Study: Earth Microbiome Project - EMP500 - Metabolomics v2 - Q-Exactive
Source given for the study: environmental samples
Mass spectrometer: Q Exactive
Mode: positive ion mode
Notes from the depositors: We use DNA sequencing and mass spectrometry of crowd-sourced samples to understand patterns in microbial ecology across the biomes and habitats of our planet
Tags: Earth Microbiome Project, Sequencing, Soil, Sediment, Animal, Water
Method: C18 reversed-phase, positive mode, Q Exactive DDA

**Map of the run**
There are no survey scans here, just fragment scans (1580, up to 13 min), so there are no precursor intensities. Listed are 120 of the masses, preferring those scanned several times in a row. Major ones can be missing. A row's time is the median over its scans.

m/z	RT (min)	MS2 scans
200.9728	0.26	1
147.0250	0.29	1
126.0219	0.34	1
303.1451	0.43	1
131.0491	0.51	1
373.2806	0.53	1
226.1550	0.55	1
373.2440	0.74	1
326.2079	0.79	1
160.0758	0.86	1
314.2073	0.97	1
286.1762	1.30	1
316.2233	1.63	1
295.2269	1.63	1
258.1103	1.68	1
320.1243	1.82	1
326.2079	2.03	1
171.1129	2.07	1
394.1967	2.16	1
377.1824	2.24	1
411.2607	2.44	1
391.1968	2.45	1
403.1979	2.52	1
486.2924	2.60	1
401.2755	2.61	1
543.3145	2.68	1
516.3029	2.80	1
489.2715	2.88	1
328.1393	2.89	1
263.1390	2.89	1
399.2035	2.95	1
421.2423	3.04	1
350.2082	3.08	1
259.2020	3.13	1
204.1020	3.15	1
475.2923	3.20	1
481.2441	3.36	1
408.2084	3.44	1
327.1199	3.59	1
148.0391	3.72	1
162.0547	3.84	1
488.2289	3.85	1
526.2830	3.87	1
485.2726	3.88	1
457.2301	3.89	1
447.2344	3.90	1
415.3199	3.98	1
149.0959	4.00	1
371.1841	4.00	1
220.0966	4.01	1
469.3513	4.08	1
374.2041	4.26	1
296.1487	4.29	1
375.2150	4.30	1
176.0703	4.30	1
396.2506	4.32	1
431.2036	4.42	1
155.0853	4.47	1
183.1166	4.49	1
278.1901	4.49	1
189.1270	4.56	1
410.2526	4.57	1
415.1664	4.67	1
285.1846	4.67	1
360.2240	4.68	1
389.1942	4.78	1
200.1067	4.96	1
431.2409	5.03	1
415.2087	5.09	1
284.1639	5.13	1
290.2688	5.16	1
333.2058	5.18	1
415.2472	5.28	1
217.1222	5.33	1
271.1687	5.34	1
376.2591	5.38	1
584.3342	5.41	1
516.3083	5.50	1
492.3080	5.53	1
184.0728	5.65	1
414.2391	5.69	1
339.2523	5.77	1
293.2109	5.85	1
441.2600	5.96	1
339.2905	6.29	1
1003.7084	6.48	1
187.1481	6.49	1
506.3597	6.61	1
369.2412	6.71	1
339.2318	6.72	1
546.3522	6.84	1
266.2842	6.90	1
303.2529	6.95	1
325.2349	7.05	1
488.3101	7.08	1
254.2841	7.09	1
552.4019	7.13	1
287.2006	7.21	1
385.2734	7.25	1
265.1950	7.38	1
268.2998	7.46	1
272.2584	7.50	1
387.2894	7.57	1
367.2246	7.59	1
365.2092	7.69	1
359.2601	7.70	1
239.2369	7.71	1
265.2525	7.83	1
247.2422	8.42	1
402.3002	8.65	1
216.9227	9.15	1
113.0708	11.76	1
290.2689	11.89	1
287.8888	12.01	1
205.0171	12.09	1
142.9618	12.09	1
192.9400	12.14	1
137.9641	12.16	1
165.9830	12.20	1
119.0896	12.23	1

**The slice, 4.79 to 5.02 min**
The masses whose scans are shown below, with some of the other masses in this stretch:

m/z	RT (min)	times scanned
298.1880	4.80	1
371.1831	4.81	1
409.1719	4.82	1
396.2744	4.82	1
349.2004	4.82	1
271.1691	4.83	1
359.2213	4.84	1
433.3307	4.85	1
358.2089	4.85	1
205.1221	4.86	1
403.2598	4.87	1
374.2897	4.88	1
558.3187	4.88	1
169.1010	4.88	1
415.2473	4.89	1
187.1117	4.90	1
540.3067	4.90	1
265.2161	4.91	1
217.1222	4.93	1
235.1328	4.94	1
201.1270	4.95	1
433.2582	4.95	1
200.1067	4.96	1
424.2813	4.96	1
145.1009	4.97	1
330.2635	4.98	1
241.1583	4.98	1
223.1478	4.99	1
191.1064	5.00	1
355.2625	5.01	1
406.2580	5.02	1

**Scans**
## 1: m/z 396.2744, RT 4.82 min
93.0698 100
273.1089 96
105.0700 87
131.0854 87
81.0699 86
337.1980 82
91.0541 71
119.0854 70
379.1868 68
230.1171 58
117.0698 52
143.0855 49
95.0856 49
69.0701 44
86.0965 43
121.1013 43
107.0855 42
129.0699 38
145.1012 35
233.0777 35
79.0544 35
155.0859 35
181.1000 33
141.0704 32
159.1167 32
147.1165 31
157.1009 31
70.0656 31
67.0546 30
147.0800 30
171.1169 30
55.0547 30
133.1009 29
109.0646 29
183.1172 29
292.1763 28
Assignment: Composition C22H38NO5+; not identified further.
Fragment ions: m/z 55.0547 C4H7+; m/z 67.0546 C5H7+; m/z 69.0701 C5H9+; m/z 79.0544 C6H7+; m/z 81.0699 C6H9+; m/z 91.0541 C7H7+; m/z 93.0698 C7H9+; m/z 95.0856 C7H11+; m/z 105.0700 C8H9+; m/z 107.0855 C8H11+; m/z 109.0646 C7H9O+; m/z 117.0698 C9H9+; m/z 119.0854 C9H11+; m/z 121.1013 C9H13+; m/z 129.0699 C10H9+; m/z 131.0854 C10H11+; m/z 133.1009 C10H13+; m/z 141.0704 C11H9+; m/z 143.0855 C11H11+; m/z 145.1012 C11H13+; m/z 147.0800 C10H11O+; m/z 147.1165 C11H15+; m/z 155.0859 C12H11+; m/z 157.1009 C12H13+; m/z 159.1167 C12H15+; m/z 171.1169 C13H15+; m/z 183.1172 C14H15+

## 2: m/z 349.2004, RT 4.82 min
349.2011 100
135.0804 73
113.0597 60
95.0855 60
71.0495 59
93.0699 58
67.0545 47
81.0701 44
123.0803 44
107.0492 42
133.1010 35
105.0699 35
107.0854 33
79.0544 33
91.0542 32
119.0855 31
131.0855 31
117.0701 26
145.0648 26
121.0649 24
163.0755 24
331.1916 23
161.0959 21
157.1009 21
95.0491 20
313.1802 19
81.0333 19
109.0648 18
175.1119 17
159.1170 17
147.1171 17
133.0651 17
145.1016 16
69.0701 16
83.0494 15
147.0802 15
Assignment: Composition C20H29O5+; not identified further.
Fragment ions: m/z 67.0545 C5H7+; m/z 69.0701 C5H9+; m/z 71.0495 C4H7O+; m/z 79.0544 C6H7+; m/z 81.0333 C5H5O+; m/z 81.0701 C6H9+; m/z 83.0494 C5H7O+; m/z 91.0542 C7H7+; m/z 93.0699 C7H9+; m/z 95.0491 C6H7O+; m/z 95.0855 C7H11+; m/z 105.0699 C8H9+; m/z 107.0492 C7H7O+; m/z 107.0854 C8H11+; m/z 109.0648 C7H9O+; m/z 113.0597 C6H9O2+; m/z 117.0701 C9H9+; m/z 119.0855 C9H11+; m/z 121.0649 C8H9O+; m/z 123.0803 C8H11O+; m/z 131.0855 C10H11+; m/z 133.0651 C9H9O+; m/z 133.1010 C10H13+; m/z 135.0804 C9H11O+; m/z 145.0648 C10H9O+; m/z 145.1016 C11H13+; m/z 147.0802 C10H11O+; m/z 147.1171 C11H15+; m/z 157.1009 C12H13+; m/z 159.1170 C12H15+; m/z 161.0959 C11H13O+; m/z 163.0755 C10H11O2+; m/z 175.1119 C12H15O+; m/z 313.1802 C20H25O3+; m/z 331.1916 C20H27O4+; m/z 349.2011 C20H29O5+ (precursor)

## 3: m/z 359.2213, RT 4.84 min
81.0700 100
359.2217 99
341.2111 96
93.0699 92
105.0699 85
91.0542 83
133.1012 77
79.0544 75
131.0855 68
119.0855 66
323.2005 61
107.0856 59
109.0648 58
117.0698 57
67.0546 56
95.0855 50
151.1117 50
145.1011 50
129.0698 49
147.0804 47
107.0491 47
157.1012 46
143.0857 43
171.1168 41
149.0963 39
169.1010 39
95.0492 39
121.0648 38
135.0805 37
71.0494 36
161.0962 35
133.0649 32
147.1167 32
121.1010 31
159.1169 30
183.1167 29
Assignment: C22H31O4+; most likely C22H30O4 as [M+H]+. No structure assigned.
Fragment ions: m/z 67.0546 C5H7+; m/z 71.0494 C4H7O+; m/z 79.0544 C6H7+; m/z 81.0700 C6H9+; m/z 91.0542 C7H7+; m/z 93.0699 C7H9+; m/z 95.0492 C6H7O+; m/z 95.0855 C7H11+; m/z 105.0699 C8H9+; m/z 107.0491 C7H7O+; m/z 107.0856 C8H11+; m/z 109.0648 C7H9O+; m/z 117.0698 C9H9+; m/z 119.0855 C9H11+; m/z 121.0648 C8H9O+; m/z 121.1010 C9H13+; m/z 129.0698 C10H9+; m/z 131.0855 C10H11+; m/z 133.0649 C9H9O+; m/z 133.1012 C10H13+; m/z 135.0805 C9H11O+; m/z 143.0857 C11H11+; m/z 145.1011 C11H13+; m/z 147.0804 C10H11O+; m/z 147.1167 C11H15+; m/z 149.0963 C10H13O+; m/z 151.1117 C10H15O+; m/z 157.1012 C12H13+; m/z 159.1169 C12H15+; m/z 161.0962 C11H13O+; m/z 169.1010 C13H13+; m/z 171.1168 C13H15+; m/z 183.1167 C14H15+; m/z 323.2005 C22H27O2+; m/z 341.2111 C22H29O3+; m/z 359.2217 C22H31O4+ (precursor)
Candidates for C22H30O4 [M+H]+, with the chance of each: Canrenoic acid, CC12CCC(=O)C=C1C=CC1C2CCC2(C)C1CCC2(O)CCC(=O)O 0.19; other 0.81

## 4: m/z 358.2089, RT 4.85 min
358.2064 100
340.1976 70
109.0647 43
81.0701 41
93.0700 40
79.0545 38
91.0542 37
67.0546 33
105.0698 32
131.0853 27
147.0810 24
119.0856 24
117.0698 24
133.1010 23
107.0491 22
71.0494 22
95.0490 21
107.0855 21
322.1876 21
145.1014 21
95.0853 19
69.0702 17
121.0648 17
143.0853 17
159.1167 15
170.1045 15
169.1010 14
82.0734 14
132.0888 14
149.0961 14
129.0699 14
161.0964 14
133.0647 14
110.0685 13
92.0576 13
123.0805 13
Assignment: Losses from the precursor: H2O to 340.1976, 2 H2O to 322.1876. Low-mass fragments fit 159.1167 C12H15+, 149.0961 C10H13O+, 145.1014 C11H13+, 143.0853 C11H11+, 133.1010 C10H13+, 131.0853 C10H11+, 129.0699 C10H9+, 123.0805 C8H11O+, 121.0648 C8H9O+, 119.0856 C9H11+, 117.0698 C9H9+, 109.0647 C7H9O+, 107.0855 C8H11+, 107.0491 C7H7O+, 105.0698 C8H9+, 95.0853 C7H11+, 95.0490 C6H7O+, 93.0700 C7H9+, 91.0542 C7H7+, 81.0701 C6H9+, 79.0545 C6H7+, 71.0494 C4H7O+, 69.0702 C5H9+, 67.0546 C5H7+. Commonly read as 91.0542 (benzyl or tropylium), though other structures fit.

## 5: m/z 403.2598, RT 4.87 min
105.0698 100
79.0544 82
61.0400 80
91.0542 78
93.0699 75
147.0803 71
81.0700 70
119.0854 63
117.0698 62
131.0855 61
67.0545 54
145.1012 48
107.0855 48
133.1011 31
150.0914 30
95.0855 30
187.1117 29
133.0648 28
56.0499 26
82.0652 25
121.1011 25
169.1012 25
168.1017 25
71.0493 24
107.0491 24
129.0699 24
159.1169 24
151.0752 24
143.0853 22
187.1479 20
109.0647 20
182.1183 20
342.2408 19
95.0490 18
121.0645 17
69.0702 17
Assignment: Ion formula probably C23H35N2O4+. This ion alone may not settle the call.
Fragment ions: m/z 56.0499 C3H6N+; m/z 67.0545 C5H7+; m/z 69.0702 C5H9+; m/z 71.0493 C4H7O+; m/z 79.0544 C6H7+; m/z 81.0700 C6H9+; m/z 82.0652 C5H8N+; m/z 91.0542 C7H7+; m/z 93.0699 C7H9+; m/z 95.0490 C6H7O+; m/z 95.0855 C7H11+; m/z 105.0698 C8H9+; m/z 107.0491 C7H7O+; m/z 107.0855 C8H11+; m/z 109.0647 C7H9O+; m/z 117.0698 C9H9+; m/z 119.0854 C9H11+; m/z 121.0645 C8H9O+; m/z 121.1011 C9H13+; m/z 129.0699 C10H9+; m/z 131.0855 C10H11+; m/z 133.0648 C9H9O+; m/z 133.1011 C10H13+; m/z 143.0853 C11H11+; m/z 145.1012 C11H13+; m/z 147.0803 C10H11O+; m/z 150.0914 C9H12NO+; m/z 151.0752 C9H11O2+; m/z 159.1169 C12H15+; m/z 168.1017 C9H14NO2+; m/z 169.1012 C13H13+; m/z 182.1183 C10H16NO2+; m/z 187.1117 C13H15O+; m/z 187.1479 C14H19+

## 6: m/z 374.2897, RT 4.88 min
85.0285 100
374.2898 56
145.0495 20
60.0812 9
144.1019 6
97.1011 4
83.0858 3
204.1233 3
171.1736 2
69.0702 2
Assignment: Level 3: CAR 13:0;O | C20H39NO5 | [M+H]+.
Fragment ions: m/z 60.0812 C3H10N+; m/z 85.0285 C4H5O2+; m/z 97.1011 C7H13+; m/z 144.1019 C7H14NO2+; m/z 145.0495 C6H9O4+; m/z 374.2898 C20H40NO5+ (precursor)

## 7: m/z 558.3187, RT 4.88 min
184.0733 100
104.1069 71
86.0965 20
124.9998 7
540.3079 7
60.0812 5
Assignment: Tentatively the lipid LPC 20:5;O (C28H48NO8P, [M+H]+).
Fragment ions: m/z 60.0812 C3H10N+; m/z 86.0965 C5H12N+; m/z 104.1069 C5H14NO+; m/z 124.9998 C2H6O4P+; m/z 184.0733 C5H15NO4P+; m/z 540.3079 C28H47NO7P+

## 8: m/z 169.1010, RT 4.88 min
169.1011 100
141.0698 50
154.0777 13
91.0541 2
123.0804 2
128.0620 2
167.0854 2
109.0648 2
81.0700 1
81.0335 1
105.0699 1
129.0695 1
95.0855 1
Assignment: Composition C13H13+; not identified further.
Fragment ions: m/z 91.0541 C7H7+; m/z 141.0698 C11H9+; m/z 154.0777 C12H10+•; m/z 169.1011 C13H13+ (precursor)

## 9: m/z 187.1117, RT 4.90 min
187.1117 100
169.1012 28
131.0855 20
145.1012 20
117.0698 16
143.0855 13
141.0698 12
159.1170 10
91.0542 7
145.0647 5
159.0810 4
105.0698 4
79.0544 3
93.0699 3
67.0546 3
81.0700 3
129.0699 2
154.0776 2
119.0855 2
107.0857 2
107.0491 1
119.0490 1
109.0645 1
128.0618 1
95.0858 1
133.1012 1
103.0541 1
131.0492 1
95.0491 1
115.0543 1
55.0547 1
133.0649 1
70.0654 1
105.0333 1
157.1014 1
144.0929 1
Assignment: Composition C13H15O+; not identified further.
Fragment ions: m/z 67.0546 C5H7+; m/z 79.0544 C6H7+; m/z 81.0700 C6H9+; m/z 91.0542 C7H7+; m/z 93.0699 C7H9+; m/z 95.0858 C7H11+; m/z 103.0541 C8H7+; m/z 105.0698 C8H9+; m/z 107.0491 C7H7O+; m/z 107.0857 C8H11+; m/z 109.0645 C7H9O+; m/z 117.0698 C9H9+; m/z 119.0490 C8H7O+; m/z 119.0855 C9H11+; m/z 129.0699 C10H9+; m/z 131.0855 C10H11+; m/z 133.1012 C10H13+; m/z 141.0698 C11H9+; m/z 143.0855 C11H11+; m/z 145.0647 C10H9O+; m/z 145.1012 C11H13+; m/z 159.0810 C11H11O+; m/z 159.1170 C12H15+; m/z 169.1012 C13H13+; m/z 187.1117 C13H15O+ (precursor)

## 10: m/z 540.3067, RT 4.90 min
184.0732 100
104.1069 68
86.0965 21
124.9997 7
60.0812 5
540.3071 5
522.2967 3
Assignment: Comes out with scan 7, and together they fit one molecule, C28H48NO8P, as [M+H]+ there and [M+H-H2O]+ here. From this scan alone: Ion formula probably C26H48NNaO7P+.
Fragment ions: m/z 60.0812 C3H10N+; m/z 86.0965 C5H12N+; m/z 104.1069 C5H14NO+; m/z 540.3071 C26H48NNaO7P+ (precursor)

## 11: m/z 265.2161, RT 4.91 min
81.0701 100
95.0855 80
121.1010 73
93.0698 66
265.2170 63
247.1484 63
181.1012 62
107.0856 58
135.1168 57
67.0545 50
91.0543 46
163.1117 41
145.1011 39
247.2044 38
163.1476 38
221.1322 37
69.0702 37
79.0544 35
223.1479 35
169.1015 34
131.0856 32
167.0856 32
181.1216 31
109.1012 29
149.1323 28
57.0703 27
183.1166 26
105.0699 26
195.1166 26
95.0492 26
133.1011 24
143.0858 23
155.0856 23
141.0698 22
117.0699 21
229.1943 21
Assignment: Candidate ion formulas, none certain: C17H29O2+, score 0.89. If C17H29O2+: peaks explained: 229.1943 C17H25+, 181.1216 C11H17O2+, 163.1476 C12H19+, 163.1117 C11H15O+, 149.1323 C11H17+, 145.1011 C11H13+, 143.0858 C11H11+, 135.1168 C10H15+, 133.1011 C10H13+, 131.0856 C10H11+, 121.1010 C9H13+, 117.0699 C9H9+, 109.1012 C8H13+, 107.0856 C8H11+, 105.0699 C8H9+, 95.0855 C7H11+, 95.0492 C6H7O+, 93.0698 C7H9+, 91.0543 C7H7+, 81.0701 C6H9+, 79.0544 C6H7+, 69.0702 C5H9+, 67.0545 C5H7+, 57.0703 C4H9+. Losses from the precursor: H2O to 247.2044, 2 H2O to 229.1943.

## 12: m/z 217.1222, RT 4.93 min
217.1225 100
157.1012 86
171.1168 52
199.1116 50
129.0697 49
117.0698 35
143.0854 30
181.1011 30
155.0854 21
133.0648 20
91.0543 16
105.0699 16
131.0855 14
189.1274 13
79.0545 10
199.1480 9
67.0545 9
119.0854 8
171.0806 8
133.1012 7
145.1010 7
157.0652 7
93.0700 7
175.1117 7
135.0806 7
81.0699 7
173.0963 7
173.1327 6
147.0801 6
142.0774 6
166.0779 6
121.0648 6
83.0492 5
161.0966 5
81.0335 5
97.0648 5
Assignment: Composition C14H17O2+; not identified further.
Fragment ions: m/z 67.0545 C5H7+; m/z 79.0545 C6H7+; m/z 81.0335 C5H5O+; m/z 81.0699 C6H9+; m/z 83.0492 C5H7O+; m/z 91.0543 C7H7+; m/z 93.0700 C7H9+; m/z 97.0648 C6H9O+; m/z 105.0699 C8H9+; m/z 117.0698 C9H9+; m/z 119.0854 C9H11+; m/z 121.0648 C8H9O+; m/z 129.0697 C10H9+; m/z 131.0855 C10H11+; m/z 133.0648 C9H9O+; m/z 133.1012 C10H13+; m/z 135.0806 C9H11O+; m/z 143.0854 C11H11+; m/z 145.1010 C11H13+; m/z 147.0801 C10H11O+; m/z 155.0854 C12H11+; m/z 157.0652 C11H9O+; m/z 157.1012 C12H13+; m/z 161.0966 C11H13O+; m/z 171.0806 C12H11O+; m/z 171.1168 C13H15+; m/z 173.0963 C12H13O+; m/z 173.1327 C13H17+; m/z 175.1117 C12H15O+; m/z 181.1011 C14H13+; m/z 189.1274 C13H17O+; m/z 199.1116 C14H15O+; m/z 217.1225 C14H17O2+ (precursor)

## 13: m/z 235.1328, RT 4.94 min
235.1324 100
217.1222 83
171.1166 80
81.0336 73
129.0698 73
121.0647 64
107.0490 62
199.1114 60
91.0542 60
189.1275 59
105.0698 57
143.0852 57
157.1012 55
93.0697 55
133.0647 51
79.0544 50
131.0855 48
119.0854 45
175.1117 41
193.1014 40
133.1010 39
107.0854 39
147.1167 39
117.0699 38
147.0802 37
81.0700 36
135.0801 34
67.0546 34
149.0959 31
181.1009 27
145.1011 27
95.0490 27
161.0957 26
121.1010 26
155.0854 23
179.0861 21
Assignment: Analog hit: Damsin | C=C1C(=O)OC2C1CCC(C)C1CCC(=O)C12C | [M+H]+ | delta -14.0157 | -CH2. (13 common, 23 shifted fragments) Ion C14H19O3+, neutral C14H18O3. Reads as one CH2 fewer (demethylated form or lower homolog). The scaffold is a hypothesis.
Fragment ions: m/z 67.0546 C5H7+; m/z 79.0544 C6H7+; m/z 81.0700 C6H9+; m/z 91.0542 C7H7+; m/z 93.0697 C7H9+; m/z 95.0490 C6H7O+; m/z 105.0698 C8H9+; m/z 107.0490 C7H7O+; m/z 107.0854 C8H11+; m/z 117.0699 C9H9+; m/z 119.0854 C9H11+; m/z 121.0647 C8H9O+; m/z 121.1010 C9H13+; m/z 129.0698 C10H9+; m/z 131.0855 C10H11+; m/z 133.0647 C9H9O+; m/z 133.1010 C10H13+; m/z 135.0801 C9H11O+; m/z 143.0852 C11H11+; m/z 145.1011 C11H13+; m/z 147.0802 C10H11O+; m/z 147.1167 C11H15+; m/z 155.0854 C12H11+; m/z 157.1012 C12H13+; m/z 161.0957 C11H13O+; m/z 171.1166 C13H15+; m/z 175.1117 C12H15O+; m/z 181.1009 C14H13+; m/z 189.1275 C13H17O+; m/z 199.1114 C14H15O+; m/z 217.1222 C14H17O2+; m/z 235.1324 C14H19O3+ (precursor)

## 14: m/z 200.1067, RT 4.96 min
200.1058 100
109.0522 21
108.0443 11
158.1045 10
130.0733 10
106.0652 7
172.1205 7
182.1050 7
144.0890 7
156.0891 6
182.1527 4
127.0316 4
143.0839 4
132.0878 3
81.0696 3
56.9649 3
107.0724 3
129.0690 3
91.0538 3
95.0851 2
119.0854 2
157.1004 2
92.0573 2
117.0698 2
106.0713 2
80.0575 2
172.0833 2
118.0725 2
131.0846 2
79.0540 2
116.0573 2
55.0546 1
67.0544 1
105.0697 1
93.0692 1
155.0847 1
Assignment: C13H14NO+; most likely C13H13NO as [M+H]+. No structure assigned.

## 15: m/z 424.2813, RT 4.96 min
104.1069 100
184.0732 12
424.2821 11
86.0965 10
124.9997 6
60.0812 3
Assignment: Tentatively the lipid LPC O-12:1 (C20H42NO6P, [M+H]+).
Fragment ions: m/z 86.0965 C5H12N+; m/z 104.1069 C5H14NO+; m/z 124.9997 C2H6O4P+; m/z 184.0732 C5H15NO4P+; m/z 424.2821 C20H43NO6P+ (precursor)

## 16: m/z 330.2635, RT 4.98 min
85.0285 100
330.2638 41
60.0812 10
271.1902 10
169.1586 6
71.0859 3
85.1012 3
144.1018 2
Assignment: Lipid: CAR 11:0 (C18H35NO4, [M+H]+).
Fragment ions: m/z 60.0812 C3H10N+; m/z 85.0285 C4H5O2+; m/z 169.1586 C11H21O+; m/z 271.1902 C15H27O4+; m/z 330.2638 C18H36NO4+ (precursor)

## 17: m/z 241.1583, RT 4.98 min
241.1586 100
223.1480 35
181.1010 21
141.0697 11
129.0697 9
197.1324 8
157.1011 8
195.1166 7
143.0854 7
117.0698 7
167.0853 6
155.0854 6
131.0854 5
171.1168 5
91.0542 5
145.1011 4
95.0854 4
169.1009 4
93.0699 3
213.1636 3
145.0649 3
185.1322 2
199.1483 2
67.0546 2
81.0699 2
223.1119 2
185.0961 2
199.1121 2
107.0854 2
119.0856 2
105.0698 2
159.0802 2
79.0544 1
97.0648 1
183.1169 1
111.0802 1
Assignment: Composition C17H21O+; not identified further.
Fragment ions: m/z 67.0546 C5H7+; m/z 79.0544 C6H7+; m/z 81.0699 C6H9+; m/z 91.0542 C7H7+; m/z 93.0699 C7H9+; m/z 95.0854 C7H11+; m/z 105.0698 C8H9+; m/z 107.0854 C8H11+; m/z 117.0698 C9H9+; m/z 119.0856 C9H11+; m/z 129.0697 C10H9+; m/z 131.0854 C10H11+; m/z 141.0697 C11H9+; m/z 143.0854 C11H11+; m/z 145.0649 C10H9O+; m/z 145.1011 C11H13+; m/z 155.0854 C12H11+; m/z 157.1011 C12H13+; m/z 159.0802 C11H11O+; m/z 167.0853 C13H11+; m/z 169.1009 C13H13+; m/z 171.1168 C13H15+; m/z 181.1010 C14H13+; m/z 185.0961 C13H13O+; m/z 185.1322 C14H17+; m/z 195.1166 C15H15+; m/z 197.1324 C15H17+; m/z 199.1121 C14H15O+; m/z 199.1483 C15H19+; m/z 213.1636 C16H21+; m/z 223.1480 C17H19+; m/z 241.1586 C17H21O+ (precursor)

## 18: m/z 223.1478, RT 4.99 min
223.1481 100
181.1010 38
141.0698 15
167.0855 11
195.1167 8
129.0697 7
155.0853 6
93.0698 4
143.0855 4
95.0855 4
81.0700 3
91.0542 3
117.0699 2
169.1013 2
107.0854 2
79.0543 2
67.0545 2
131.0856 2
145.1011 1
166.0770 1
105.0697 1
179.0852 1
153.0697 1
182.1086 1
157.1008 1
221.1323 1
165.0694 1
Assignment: Composition C17H19+; not identified further.
Fragment ions: m/z 67.0545 C5H7+; m/z 79.0543 C6H7+; m/z 81.0700 C6H9+; m/z 91.0542 C7H7+; m/z 93.0698 C7H9+; m/z 95.0855 C7H11+; m/z 107.0854 C8H11+; m/z 117.0699 C9H9+; m/z 129.0697 C10H9+; m/z 131.0856 C10H11+; m/z 141.0698 C11H9+; m/z 143.0855 C11H11+; m/z 155.0853 C12H11+; m/z 167.0855 C13H11+; m/z 169.1013 C13H13+; m/z 181.1010 C14H13+; m/z 195.1167 C15H15+; m/z 223.1481 C17H19+ (precursor)

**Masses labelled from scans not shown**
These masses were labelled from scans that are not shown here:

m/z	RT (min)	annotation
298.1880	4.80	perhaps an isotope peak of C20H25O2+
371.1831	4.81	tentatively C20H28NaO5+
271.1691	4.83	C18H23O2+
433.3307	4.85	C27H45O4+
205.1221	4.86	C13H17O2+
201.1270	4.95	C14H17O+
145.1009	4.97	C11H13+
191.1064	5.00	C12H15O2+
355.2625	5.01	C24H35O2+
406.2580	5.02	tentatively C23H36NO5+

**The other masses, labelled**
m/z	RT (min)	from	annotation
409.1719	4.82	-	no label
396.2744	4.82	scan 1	C22H38NO5+
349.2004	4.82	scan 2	C20H29O5+
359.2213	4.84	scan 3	probably C22H30O4 [M+H]+
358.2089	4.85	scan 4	no label
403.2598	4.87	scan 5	tentatively C23H35N2O4+
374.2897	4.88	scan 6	CAR 13:0;O, C20H39NO5 [M+H]+
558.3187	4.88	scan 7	tentatively LPC 20:5;O, C28H48NO8P [M+H]+
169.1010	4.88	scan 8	C13H13+
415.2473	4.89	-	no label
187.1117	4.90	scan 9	C13H15O+
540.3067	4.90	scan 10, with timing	tentatively C26H48NNaO7P+, though it may just be [M+H-H2O]+ of the molecule that gives 558.3187 (tentatively LPC 20:5;O)
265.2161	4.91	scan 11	no label
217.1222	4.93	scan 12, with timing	probably [M+H-H2O]+ of the molecule that gives 235.1328 (C14H18O3)
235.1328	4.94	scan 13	probably C14H18O3 [M+H]+
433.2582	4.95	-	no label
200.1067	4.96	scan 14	probably C13H13NO [M+H]+
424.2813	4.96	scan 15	tentatively LPC O-12:1, C20H42NO6P [M+H]+
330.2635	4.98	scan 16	CAR 11:0, C18H35NO4 [M+H]+
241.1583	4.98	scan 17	C17H21O+
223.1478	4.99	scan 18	C17H19+

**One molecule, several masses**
- At 4.94 min, 2 masses probably come from one molecule, C14H18O3: 235.1328 [M+H]+ and 217.1222 [M+H-H2O]+.